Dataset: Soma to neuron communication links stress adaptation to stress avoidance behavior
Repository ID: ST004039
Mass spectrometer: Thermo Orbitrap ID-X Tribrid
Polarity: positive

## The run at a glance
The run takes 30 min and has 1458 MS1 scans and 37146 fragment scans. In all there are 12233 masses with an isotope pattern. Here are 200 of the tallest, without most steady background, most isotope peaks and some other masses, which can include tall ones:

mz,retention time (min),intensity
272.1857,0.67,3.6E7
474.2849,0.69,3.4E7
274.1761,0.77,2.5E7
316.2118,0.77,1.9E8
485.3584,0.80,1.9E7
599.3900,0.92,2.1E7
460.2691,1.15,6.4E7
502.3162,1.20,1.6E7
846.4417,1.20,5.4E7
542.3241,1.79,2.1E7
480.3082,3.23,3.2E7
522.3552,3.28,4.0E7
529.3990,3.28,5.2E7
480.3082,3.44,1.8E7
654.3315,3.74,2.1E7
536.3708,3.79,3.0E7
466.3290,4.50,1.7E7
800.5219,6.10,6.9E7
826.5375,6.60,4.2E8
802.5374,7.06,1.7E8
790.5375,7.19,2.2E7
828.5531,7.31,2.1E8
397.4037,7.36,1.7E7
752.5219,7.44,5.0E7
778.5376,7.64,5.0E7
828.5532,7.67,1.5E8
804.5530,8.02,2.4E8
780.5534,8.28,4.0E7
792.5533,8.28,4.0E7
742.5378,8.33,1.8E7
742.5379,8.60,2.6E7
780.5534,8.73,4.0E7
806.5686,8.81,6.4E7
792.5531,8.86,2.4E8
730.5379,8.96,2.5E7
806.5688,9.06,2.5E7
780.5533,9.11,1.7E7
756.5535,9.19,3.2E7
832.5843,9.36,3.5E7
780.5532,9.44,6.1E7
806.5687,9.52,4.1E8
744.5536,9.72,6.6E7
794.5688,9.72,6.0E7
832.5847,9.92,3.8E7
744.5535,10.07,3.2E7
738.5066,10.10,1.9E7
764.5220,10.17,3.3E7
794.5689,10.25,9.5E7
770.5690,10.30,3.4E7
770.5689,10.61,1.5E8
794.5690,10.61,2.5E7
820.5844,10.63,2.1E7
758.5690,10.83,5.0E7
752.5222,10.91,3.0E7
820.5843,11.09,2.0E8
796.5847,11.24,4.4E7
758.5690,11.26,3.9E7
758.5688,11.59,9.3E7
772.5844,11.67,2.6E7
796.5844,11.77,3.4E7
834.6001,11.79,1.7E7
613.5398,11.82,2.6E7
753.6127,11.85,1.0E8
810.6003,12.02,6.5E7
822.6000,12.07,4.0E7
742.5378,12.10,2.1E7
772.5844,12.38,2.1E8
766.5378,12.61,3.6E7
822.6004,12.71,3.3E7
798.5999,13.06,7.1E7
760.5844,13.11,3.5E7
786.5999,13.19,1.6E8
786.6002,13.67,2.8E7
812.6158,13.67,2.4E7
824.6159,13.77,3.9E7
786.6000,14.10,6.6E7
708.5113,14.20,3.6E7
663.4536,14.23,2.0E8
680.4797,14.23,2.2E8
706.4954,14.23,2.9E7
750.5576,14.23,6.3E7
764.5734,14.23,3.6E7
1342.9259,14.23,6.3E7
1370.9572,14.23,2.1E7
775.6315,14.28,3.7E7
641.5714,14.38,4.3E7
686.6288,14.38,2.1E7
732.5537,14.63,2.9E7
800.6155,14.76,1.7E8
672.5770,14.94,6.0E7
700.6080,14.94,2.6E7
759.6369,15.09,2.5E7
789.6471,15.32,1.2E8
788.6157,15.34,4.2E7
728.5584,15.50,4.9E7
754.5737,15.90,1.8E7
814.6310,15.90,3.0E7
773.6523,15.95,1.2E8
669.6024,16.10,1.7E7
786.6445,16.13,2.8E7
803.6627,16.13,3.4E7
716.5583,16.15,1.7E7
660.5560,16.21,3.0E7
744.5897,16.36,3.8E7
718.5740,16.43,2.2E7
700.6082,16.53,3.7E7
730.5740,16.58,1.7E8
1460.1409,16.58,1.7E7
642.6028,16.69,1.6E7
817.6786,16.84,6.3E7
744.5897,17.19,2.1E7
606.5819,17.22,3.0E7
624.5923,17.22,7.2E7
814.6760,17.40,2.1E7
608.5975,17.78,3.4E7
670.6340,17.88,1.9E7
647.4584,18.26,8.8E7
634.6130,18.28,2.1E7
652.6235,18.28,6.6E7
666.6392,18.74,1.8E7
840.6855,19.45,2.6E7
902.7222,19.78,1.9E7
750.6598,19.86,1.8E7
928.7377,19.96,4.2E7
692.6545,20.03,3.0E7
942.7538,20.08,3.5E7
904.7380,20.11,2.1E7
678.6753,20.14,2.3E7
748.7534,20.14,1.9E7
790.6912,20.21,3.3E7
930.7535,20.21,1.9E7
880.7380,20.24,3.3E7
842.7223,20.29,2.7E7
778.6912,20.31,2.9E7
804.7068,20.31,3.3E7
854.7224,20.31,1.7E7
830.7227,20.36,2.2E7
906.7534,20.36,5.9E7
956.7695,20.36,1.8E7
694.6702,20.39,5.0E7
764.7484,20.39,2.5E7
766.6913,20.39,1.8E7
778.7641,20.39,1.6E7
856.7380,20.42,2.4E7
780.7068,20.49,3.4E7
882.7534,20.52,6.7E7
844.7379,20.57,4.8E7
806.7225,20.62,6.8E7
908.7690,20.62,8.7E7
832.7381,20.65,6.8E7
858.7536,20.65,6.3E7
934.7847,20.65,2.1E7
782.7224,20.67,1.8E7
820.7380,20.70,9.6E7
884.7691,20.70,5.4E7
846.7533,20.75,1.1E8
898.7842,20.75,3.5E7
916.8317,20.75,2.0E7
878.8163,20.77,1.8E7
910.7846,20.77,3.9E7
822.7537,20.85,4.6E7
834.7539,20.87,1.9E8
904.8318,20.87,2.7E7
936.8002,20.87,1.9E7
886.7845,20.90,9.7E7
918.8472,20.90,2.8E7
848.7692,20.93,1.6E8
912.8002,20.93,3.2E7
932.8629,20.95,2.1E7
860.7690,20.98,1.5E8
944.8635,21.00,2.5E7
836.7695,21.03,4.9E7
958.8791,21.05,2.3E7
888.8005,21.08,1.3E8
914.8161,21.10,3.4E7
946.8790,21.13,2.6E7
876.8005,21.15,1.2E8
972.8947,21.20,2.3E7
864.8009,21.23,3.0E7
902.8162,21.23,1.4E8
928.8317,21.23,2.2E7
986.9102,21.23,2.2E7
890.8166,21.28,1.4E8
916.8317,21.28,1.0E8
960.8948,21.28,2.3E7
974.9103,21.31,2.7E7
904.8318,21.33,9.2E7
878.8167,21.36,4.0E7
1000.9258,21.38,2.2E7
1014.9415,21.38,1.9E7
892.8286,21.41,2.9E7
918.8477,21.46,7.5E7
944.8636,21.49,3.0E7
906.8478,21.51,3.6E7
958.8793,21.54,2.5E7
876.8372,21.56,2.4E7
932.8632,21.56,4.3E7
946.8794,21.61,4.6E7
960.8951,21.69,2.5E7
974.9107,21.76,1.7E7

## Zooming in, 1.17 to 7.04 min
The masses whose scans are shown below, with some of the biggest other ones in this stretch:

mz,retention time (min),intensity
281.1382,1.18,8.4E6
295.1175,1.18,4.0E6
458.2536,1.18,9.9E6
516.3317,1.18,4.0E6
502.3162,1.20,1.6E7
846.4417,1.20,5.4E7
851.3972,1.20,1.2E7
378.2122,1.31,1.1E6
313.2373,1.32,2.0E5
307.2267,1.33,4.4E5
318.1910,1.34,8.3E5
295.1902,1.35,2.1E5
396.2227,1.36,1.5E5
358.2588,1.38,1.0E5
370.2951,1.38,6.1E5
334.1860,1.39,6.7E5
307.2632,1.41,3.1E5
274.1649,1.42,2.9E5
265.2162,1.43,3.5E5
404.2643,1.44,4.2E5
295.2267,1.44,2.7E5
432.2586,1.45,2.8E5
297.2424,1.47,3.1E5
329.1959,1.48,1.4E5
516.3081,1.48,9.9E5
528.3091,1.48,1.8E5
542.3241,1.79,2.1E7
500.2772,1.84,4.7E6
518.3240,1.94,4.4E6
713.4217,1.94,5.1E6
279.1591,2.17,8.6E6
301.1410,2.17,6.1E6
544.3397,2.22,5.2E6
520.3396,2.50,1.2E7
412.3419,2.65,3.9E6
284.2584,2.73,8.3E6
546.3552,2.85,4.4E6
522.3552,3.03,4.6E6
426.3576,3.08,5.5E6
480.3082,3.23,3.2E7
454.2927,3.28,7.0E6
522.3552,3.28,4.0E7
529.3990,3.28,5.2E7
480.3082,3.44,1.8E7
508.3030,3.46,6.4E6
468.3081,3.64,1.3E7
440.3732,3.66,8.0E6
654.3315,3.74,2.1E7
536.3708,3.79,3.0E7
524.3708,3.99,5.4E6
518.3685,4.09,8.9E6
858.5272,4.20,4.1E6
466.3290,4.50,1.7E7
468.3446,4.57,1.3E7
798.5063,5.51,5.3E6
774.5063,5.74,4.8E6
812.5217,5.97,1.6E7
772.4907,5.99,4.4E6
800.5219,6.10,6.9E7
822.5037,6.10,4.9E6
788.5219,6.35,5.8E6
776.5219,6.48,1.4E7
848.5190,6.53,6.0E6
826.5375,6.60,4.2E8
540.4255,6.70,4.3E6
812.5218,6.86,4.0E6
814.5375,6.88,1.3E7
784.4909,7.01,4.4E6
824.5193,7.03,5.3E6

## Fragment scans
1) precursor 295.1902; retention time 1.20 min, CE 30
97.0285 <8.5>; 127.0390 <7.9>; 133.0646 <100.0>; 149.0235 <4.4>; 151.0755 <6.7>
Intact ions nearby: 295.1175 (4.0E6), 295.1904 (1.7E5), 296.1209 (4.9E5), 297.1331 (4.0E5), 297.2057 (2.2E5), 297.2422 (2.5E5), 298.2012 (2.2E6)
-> Best ion formula, uncertain: C17H27O4+. Estimated probability 0.74. The spectrum may be mixed.
Annotated peaks:
- 151.0755: C9H11O2+
- 149.0235: C8H5O3+
- 133.0646: C9H9O+
- 127.0390: C6H7O3+
- 97.0285: C5H5O2+

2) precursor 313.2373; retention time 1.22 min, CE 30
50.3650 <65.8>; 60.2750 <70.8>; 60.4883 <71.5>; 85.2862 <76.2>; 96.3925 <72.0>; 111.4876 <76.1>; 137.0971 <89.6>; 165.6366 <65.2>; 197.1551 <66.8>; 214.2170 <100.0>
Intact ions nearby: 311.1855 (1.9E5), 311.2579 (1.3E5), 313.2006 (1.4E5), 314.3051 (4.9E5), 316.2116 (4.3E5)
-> Composition C18H33O4+; not identified further. This scan alone may not settle the call. Much of the strong signal is not assigned to this ion.

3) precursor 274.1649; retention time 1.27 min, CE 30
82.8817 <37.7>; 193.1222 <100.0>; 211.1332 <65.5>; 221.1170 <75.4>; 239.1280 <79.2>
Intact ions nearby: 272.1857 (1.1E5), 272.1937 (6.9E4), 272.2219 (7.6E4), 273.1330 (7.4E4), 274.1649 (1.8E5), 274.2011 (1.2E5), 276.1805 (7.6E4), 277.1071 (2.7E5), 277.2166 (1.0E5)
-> Composition C13H24NO5+; not identified further. Estimated probability 0.96.
Annotated peaks:
- 239.1280: C13H19O4+ (H2O + NH3 lost)
- 221.1170: C13H17O3+ (2 H2O + NH3 lost)
- 211.1332: C12H19O3+ (CH5NO2 lost)
- 193.1222: C12H17O2+

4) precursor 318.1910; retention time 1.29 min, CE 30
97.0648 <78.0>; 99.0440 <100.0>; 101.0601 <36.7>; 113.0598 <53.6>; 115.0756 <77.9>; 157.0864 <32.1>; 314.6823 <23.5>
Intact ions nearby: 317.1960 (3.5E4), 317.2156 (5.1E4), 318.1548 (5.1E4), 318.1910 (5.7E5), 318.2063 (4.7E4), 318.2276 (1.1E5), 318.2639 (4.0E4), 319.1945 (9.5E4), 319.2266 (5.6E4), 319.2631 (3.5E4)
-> Likely formula C15H24O6 ([M+NH4]+, ion C15H28NO6+). Estimated probability 0.90.
Annotated peaks:
- 157.0864: C8H13O3+
- 115.0756: C6H11O2+
- 113.0598: C6H9O2+
- 101.0601: C5H9O2+
- 99.0440: C5H7O2+
- 97.0648: C6H9O+

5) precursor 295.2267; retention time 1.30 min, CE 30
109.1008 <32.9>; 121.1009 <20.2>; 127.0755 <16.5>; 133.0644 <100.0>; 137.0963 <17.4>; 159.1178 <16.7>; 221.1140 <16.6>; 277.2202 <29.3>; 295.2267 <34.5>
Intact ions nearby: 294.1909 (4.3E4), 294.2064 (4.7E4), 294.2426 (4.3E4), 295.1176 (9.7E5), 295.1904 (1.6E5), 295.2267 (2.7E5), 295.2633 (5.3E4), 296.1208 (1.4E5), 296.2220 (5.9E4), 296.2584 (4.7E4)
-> Composition C18H31O3+; not identified further. Estimated probability 0.98.
Annotated peaks:
- 295.2267: precursor
- 137.0963: C9H13O+
- 133.0644: C9H9O+
- 127.0755: C7H11O2+
- 121.1009: C9H13+
- 109.1008: C8H13+

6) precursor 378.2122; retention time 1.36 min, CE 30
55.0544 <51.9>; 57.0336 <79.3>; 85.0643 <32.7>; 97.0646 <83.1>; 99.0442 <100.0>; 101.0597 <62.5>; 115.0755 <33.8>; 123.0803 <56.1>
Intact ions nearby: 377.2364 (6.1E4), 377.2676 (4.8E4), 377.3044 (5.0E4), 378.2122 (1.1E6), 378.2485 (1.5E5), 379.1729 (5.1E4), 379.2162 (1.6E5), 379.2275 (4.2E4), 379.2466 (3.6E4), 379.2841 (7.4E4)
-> Likely formula C17H28O8 ([M+NH4]+, ion C17H32NO8+). Estimated probability 0.91.
Ranked candidates for C17H28O8 [M+NH4]+:
- C(OCC(COCC1CO1)(COCC1CO1)COCC1CO1)C1CO1 29%
- CCC(=O)OCC(COC(=O)CC)(COC(=O)CC)COC(=O)CC 5%
- something else 66%
Annotated peaks:
- 123.0803: C8H11O+
- 115.0755: C6H11O2+
- 101.0597: C5H9O2+
- 99.0442: C5H7O2+
- 97.0646: C6H9O+
- 85.0643: C5H9O+
- 57.0336: C3H5O+
- 55.0544: C4H7+

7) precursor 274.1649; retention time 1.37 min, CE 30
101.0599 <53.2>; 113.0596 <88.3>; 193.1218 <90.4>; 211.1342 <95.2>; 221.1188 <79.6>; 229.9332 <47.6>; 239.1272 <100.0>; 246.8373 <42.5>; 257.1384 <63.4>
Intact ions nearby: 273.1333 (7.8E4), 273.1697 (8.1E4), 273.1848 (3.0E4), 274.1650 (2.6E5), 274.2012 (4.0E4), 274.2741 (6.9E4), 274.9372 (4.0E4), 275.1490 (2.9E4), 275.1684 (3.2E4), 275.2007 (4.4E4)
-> Likely formula C13H20O5 ([M+NH4]+, ion C13H24NO5+). Estimated probability 0.97.
Annotated peaks:
- 257.1384: C13H21O5+ (NH3 lost)
- 239.1272: C13H19O4+ (H2O + NH3 lost)
- 193.1218: C12H17O2+
- 113.0596: C6H9O2+
- 101.0599: C5H9O2+

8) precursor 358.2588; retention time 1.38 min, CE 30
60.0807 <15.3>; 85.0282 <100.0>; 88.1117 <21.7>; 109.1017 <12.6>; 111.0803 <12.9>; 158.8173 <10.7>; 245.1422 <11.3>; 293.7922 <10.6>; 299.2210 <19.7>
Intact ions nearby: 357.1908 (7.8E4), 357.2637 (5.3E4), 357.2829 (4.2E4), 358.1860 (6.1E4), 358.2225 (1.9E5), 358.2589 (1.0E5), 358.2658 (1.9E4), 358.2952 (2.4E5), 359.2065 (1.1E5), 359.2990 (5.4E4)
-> Composition C19H36NO5+; not identified further. Estimated probability 0.96. The spectrum may be mixed.
Annotated peaks:
- 299.2210: C17H31O4+ (C2H5NO lost)
- 111.0803: C7H11O+
- 109.1017: C8H13+
- 88.1117: C5H14N+
- 85.0282: C4H5O2+
- 60.0807: C3H10N+

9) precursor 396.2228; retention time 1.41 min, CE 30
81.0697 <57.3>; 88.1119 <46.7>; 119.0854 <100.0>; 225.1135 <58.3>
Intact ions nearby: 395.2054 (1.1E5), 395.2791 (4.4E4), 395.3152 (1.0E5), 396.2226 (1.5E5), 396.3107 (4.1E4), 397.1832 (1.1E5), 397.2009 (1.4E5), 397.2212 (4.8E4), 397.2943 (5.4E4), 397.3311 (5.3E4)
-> Best ion formula, uncertain: C17H34NO9+. Another ion of the same compound would help confirm this. Estimated probability 0.68. The spectrum may be mixed.
Annotated peaks:
- 119.0854: C9H11+
- 88.1119: C5H14N+
- 81.0697: C6H9+

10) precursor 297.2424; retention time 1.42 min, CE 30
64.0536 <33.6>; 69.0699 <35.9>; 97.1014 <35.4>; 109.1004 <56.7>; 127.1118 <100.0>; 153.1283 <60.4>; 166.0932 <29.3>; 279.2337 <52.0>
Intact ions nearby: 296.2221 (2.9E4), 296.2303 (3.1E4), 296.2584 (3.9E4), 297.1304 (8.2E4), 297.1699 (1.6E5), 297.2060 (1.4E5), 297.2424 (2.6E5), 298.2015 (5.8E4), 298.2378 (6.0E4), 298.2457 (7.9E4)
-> Composition C18H33O3+; not identified further. Estimated probability 0.97.
Annotated peaks:
- 127.1118: C8H15O+
- 109.1004: C8H13+
- 97.1014: C7H13+
- 69.0699: C5H9+

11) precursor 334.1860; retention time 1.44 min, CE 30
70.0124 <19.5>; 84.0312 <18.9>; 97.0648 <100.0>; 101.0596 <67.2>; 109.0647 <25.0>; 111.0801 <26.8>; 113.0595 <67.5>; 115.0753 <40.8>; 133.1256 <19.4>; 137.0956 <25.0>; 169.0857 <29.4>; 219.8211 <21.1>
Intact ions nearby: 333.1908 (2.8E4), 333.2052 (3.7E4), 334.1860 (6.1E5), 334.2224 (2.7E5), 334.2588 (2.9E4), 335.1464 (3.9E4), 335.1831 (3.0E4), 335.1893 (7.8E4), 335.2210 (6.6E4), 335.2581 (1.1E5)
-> Likely formula C15H24O7 ([M+NH4]+, ion C15H28NO7+). Estimated probability 0.77.
Annotated peaks:
- 169.0857: C9H13O3+
- 137.0956: C9H13O+
- 115.0753: C6H11O2+
- 113.0595: C6H9O2+
- 111.0801: C7H11O+
- 109.0647: C7H9O+
- 101.0596: C5H9O2+
- 97.0648: C6H9O+

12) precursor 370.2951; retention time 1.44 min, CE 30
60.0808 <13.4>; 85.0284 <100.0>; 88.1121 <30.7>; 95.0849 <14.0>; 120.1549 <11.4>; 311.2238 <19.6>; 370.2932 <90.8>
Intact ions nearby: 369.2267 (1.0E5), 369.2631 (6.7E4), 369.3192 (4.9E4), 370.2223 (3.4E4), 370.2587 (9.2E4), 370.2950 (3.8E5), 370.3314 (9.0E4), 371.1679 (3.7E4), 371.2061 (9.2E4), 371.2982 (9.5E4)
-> Composition C21H40NO4+; not identified further. Estimated probability 1.00.
Annotated peaks:
- 370.2932: precursor
- 95.0849: C7H11+
- 88.1121: C5H14N+
- 85.0284: C4H5O2+
- 60.0808: C3H10N+

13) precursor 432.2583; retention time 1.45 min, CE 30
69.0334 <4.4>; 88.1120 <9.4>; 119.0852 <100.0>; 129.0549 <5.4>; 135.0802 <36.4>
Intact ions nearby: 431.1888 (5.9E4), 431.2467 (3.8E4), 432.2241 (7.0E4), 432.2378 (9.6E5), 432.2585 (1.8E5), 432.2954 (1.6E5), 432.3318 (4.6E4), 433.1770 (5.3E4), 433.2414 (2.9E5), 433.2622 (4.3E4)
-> Low-mass fragments fit 135.0802 C9H11O+, 119.0852 C9H11+, 88.1120 C5H14N+. The spectrum may be mixed.

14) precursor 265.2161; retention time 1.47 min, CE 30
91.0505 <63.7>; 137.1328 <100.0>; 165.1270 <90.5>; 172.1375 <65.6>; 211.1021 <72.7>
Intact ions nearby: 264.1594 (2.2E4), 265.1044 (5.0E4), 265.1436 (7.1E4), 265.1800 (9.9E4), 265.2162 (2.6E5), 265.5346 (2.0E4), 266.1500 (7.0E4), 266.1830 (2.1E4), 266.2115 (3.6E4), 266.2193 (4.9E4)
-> Best ion formula, uncertain: C17H29O2+. The spectrum may be mixed.

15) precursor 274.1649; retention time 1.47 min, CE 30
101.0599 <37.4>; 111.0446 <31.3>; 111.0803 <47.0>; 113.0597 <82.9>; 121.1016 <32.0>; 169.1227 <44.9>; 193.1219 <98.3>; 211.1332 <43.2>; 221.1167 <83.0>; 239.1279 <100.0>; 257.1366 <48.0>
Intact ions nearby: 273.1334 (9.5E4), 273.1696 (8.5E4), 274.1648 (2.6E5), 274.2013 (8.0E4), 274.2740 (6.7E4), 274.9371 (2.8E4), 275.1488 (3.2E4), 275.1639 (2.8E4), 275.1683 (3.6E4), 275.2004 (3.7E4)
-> Likely formula C13H20O5 ([M+NH4]+, ion C13H24NO5+). Estimated probability 0.97.
Ranked candidates for C13H20O5 [M+NH4]+:
- CC1CC(C)(C2OC(=O)C(C)C(O)C2C)OC1=O 20%
- CC(=O)C1(C)CC2(O)CC(C)(C(C)=O)OC2(C)O1 8%
- something else 72%
Annotated peaks:
- 239.1279: C13H19O4+ (H2O + NH3 lost)
- 221.1167: C13H17O3+ (2 H2O + NH3 lost)
- 211.1332: C12H19O3+ (CH5NO2 lost)
- 193.1219: C12H17O2+
- 169.1227: C10H17O2+
- 121.1016: C9H13+
- 113.0597: C6H9O2+
- 111.0803: C7H11O+
- 111.0446: C6H7O2+
- 101.0599: C5H9O2+

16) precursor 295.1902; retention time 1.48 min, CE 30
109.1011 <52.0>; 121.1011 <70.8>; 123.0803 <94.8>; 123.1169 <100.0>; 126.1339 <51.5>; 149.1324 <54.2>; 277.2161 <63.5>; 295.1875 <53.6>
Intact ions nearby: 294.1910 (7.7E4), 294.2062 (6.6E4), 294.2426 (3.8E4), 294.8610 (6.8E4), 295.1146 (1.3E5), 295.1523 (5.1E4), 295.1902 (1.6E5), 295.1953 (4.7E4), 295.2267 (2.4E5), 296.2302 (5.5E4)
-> Composition C17H27O4+; not identified further. Estimated probability 0.99.
Ranked candidates for C17H26O4 [M+H]+:
- Nordihydrocapsiate, COc1cc(COC(=O)CCCCCC(C)C)ccc1O 11%
- something else 89%
Annotated peaks:
- 295.1875: precursor
- 149.1324: C11H17+
- 123.1169: C9H15+
- 123.0803: C8H11O+
- 121.1011: C9H13+
- 109.1011: C8H13+

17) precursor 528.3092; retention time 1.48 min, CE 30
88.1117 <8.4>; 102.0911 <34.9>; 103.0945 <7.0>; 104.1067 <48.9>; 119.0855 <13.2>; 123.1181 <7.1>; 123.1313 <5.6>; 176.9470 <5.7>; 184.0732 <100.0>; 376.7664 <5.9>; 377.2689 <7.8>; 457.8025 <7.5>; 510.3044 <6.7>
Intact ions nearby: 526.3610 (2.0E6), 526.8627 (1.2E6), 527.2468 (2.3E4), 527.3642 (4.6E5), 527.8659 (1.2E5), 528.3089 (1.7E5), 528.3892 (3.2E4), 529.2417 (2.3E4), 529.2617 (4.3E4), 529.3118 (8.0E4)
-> Low-mass fragments fit 119.0855 C9H11+, 104.1067 C5H14NO+, 102.0911 C5H12NO+, 88.1117 C5H14N+. Formula candidates: C27H47NO7P+, score 0.20. The spectrum may be mixed.

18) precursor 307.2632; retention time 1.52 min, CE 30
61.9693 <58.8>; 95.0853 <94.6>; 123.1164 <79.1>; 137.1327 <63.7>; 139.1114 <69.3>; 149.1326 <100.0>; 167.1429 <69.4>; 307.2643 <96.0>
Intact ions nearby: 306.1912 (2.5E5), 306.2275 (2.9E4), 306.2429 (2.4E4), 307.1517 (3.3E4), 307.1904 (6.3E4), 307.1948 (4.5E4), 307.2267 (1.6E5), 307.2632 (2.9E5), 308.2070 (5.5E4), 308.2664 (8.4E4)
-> Composition C20H35O2+; not identified further. Estimated probability 0.99.
Ranked candidates:
- C=C1CCC2C(C)(C)CCCC2(C)C1CCC(C)COC=O as [M+H]+ 10%
- 7-Labdene-13,14,15-triol, CC1=CCC2C(C)(C)CCCC2(C)C1CCC(C)(O)C(O)CO as [M+H-H2O]+ 9%
- 5-dehydroxycyclooctatin, CC(C)C1CCC2(C)CC3C(CO)CCC3C(C)(O)CC=C12 as [M+H]+ 5%
- something else 76%
Annotated peaks:
- 307.2643: precursor
- 167.1429: C11H19O+
- 149.1326: C11H17+
- 139.1114: C9H15O+
- 137.1327: C10H17+
- 123.1164: C9H15+
- 95.0853: C7H11+

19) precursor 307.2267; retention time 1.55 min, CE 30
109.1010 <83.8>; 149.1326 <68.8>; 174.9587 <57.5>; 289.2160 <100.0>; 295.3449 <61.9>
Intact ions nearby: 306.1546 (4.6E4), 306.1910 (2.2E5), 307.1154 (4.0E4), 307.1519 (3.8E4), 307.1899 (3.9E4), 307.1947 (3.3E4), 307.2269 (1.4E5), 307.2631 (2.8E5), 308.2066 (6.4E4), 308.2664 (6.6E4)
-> Composition C19H31O3+; not identified further. Estimated probability 1.00.
Ranked candidates for C19H30O3 [M+H]+:
- Oxandrolone, CC12COC(=O)CC1CCC1C2CCC2(C)C1CCC2(C)O 32%
- CC1(C23CCCCC2CC2CCCCC2C3)CC(O)C(=O)O1 3%
- something else 65%
Annotated peaks:
- 289.2160: C19H29O2+ (H2O lost)
- 149.1326: C11H17+
- 109.1010: C8H13+

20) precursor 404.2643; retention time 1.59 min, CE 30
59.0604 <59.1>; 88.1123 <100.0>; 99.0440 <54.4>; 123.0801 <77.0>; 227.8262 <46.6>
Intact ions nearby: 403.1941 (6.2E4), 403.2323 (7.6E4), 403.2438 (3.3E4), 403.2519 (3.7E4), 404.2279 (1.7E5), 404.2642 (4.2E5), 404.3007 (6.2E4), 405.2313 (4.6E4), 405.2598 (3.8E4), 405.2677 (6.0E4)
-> Best ion formula, uncertain: C20H38NO7+. This scan alone may not settle the call. Estimated probability 0.87.
Annotated peaks:
- 123.0801: C8H11O+
- 99.0440: C5H7O2+
- 88.1123: C5H14N+

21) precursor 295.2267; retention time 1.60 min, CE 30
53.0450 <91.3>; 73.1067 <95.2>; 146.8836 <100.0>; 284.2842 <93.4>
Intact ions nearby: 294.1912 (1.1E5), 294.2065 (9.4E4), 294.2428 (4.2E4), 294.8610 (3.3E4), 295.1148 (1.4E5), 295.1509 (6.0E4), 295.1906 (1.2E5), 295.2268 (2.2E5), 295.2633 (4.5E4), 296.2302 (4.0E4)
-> Composition C18H31O3+; not identified further. This scan alone may not settle the call. The spectrum may be mixed.

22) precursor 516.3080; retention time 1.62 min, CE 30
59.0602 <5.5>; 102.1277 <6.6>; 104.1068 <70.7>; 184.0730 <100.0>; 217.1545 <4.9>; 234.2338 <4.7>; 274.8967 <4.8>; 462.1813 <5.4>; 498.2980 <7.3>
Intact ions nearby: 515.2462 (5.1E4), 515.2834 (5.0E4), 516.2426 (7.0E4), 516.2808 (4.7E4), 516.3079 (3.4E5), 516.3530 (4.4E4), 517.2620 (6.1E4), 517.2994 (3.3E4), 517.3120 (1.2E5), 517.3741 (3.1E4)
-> Fragments are those of a lysophosphatidylcholine. Mass fits LPC 18:4, C26H46NO7P, as [M+H]+. Double-bond position and branching are not determined.
Annotated peaks:
- 498.2980: C26H45NO6P+ (H2O lost)
- 184.0730: C5H15NO4P+
- 104.1068: C5H14NO+
- 102.1277: C6H16N+

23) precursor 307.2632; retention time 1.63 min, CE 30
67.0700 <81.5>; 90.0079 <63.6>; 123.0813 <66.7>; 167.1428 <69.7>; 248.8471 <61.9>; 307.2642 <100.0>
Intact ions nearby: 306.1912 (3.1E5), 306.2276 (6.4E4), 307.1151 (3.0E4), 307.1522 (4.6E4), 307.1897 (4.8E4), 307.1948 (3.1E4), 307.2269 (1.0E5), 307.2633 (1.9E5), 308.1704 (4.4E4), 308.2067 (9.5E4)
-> Composition C20H35O2+; not identified further. This scan alone may not settle the call. The spectrum may be mixed.

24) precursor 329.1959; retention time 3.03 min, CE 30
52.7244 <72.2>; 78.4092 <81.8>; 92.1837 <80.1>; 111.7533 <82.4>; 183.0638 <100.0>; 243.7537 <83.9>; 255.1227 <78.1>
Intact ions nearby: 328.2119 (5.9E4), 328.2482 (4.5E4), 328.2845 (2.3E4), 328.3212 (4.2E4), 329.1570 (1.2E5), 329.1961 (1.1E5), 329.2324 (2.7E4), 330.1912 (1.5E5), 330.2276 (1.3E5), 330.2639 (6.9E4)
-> Best ion formula, uncertain: C17H29O6+. Another ion of the same compound would help confirm this. Much of the strong signal is not assigned to this ion. The spectrum may be mixed.

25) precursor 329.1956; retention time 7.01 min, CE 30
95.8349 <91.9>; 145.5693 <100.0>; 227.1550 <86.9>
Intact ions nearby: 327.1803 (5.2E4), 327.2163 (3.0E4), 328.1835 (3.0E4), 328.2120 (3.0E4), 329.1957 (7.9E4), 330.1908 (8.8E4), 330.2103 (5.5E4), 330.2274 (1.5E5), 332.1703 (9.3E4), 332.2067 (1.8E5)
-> Best ion formula, uncertain: C17H29O6+. Another ion of the same compound would help confirm this. Much of the strong signal is not assigned to this ion.

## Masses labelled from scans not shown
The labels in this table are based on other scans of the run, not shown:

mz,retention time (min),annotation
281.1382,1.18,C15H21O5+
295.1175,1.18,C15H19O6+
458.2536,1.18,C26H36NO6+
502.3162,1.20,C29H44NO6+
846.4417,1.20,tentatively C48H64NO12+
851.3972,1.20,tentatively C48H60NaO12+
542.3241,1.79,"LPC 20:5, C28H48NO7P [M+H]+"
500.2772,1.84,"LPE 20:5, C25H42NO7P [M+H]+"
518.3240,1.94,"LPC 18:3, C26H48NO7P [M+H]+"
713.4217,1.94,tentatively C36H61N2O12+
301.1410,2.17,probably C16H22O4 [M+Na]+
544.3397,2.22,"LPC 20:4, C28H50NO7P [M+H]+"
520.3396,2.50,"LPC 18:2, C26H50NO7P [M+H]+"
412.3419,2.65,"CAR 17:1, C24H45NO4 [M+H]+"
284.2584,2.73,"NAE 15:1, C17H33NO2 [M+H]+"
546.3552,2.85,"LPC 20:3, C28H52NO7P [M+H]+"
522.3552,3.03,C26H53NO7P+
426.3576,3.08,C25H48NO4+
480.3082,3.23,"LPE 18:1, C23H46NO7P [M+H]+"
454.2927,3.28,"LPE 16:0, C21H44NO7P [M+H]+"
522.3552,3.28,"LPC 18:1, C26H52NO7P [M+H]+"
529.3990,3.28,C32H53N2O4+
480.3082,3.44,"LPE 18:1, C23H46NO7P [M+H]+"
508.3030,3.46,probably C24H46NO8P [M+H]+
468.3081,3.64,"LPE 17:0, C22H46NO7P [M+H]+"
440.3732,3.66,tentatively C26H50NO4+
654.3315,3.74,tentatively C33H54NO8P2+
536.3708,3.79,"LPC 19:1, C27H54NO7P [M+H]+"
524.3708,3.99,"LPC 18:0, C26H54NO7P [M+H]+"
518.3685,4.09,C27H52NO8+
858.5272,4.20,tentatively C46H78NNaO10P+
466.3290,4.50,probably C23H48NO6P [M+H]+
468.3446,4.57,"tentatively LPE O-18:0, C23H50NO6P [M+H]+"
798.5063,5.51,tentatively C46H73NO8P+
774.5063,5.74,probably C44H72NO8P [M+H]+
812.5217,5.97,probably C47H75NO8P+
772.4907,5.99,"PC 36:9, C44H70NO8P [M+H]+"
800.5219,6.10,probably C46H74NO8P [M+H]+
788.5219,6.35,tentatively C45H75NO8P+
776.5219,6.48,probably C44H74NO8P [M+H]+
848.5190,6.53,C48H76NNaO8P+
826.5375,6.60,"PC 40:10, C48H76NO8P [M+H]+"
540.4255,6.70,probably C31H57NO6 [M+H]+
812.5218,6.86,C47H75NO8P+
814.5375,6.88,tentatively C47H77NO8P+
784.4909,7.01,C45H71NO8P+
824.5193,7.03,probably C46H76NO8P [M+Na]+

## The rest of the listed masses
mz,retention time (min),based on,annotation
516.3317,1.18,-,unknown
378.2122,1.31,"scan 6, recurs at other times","probably C17H28O8 [M+NH4]+ (perhaps background, or a peak's tail)"
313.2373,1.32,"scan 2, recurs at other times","probably C18H33O4+ (the spectrum may be mixed) (perhaps background, or a peak's tail)"
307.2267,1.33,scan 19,C19H31O3+
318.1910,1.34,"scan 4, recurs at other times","probably C15H24O6 [M+NH4]+ (perhaps background, or a peak's tail)"
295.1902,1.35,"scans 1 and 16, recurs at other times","tentatively C17H27O4+ (the spectrum may be mixed) (perhaps background, or a peak's tail)"
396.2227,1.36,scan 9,tentatively C17H34NO9+ (the spectrum may be mixed)
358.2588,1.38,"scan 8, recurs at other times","C19H36NO5+ (the spectrum may be mixed) (perhaps background, or a peak's tail)"
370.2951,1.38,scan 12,C21H40NO4+
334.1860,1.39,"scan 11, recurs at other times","probably C15H24O7 [M+NH4]+ (perhaps background, or a peak's tail)"
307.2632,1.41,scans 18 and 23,C20H35O2+
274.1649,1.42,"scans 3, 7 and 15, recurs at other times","probably C13H20O5 [M+NH4]+ (perhaps background, or a peak's tail)"
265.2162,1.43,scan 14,tentatively C17H29O2+ (the spectrum may be mixed)
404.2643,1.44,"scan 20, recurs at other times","tentatively C20H38NO7+ (perhaps background, or a peak's tail)"
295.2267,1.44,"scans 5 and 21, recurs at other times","C18H31O3+ (perhaps background, or a peak's tail)"
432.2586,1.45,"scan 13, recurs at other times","unknown (perhaps background, or a peak's tail)"
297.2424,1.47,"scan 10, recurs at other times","C18H33O3+ (perhaps background, or a peak's tail)"
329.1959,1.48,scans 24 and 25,tentatively C17H29O6+ (the spectrum may be mixed)
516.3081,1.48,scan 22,"LPC 18:4, C26H46NO7P [M+H]+"
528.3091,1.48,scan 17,unknown
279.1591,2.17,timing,probably [M+H]+ of the molecule that gives 301.1410 (C16H22O4)
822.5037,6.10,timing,probably [M+Na]+ of the molecule that gives 800.5219 (C46H74NO8P)

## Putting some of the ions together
- At 2.17 min, 2 masses probably come from one molecule, C16H22O4: 301.1410 [M+Na]+ and 279.1591 [M+H]+.
- At 6.10 min, 2 masses probably come from one molecule, C46H74NO8P: 800.5219 [M+H]+ and 822.5037 [M+Na]+.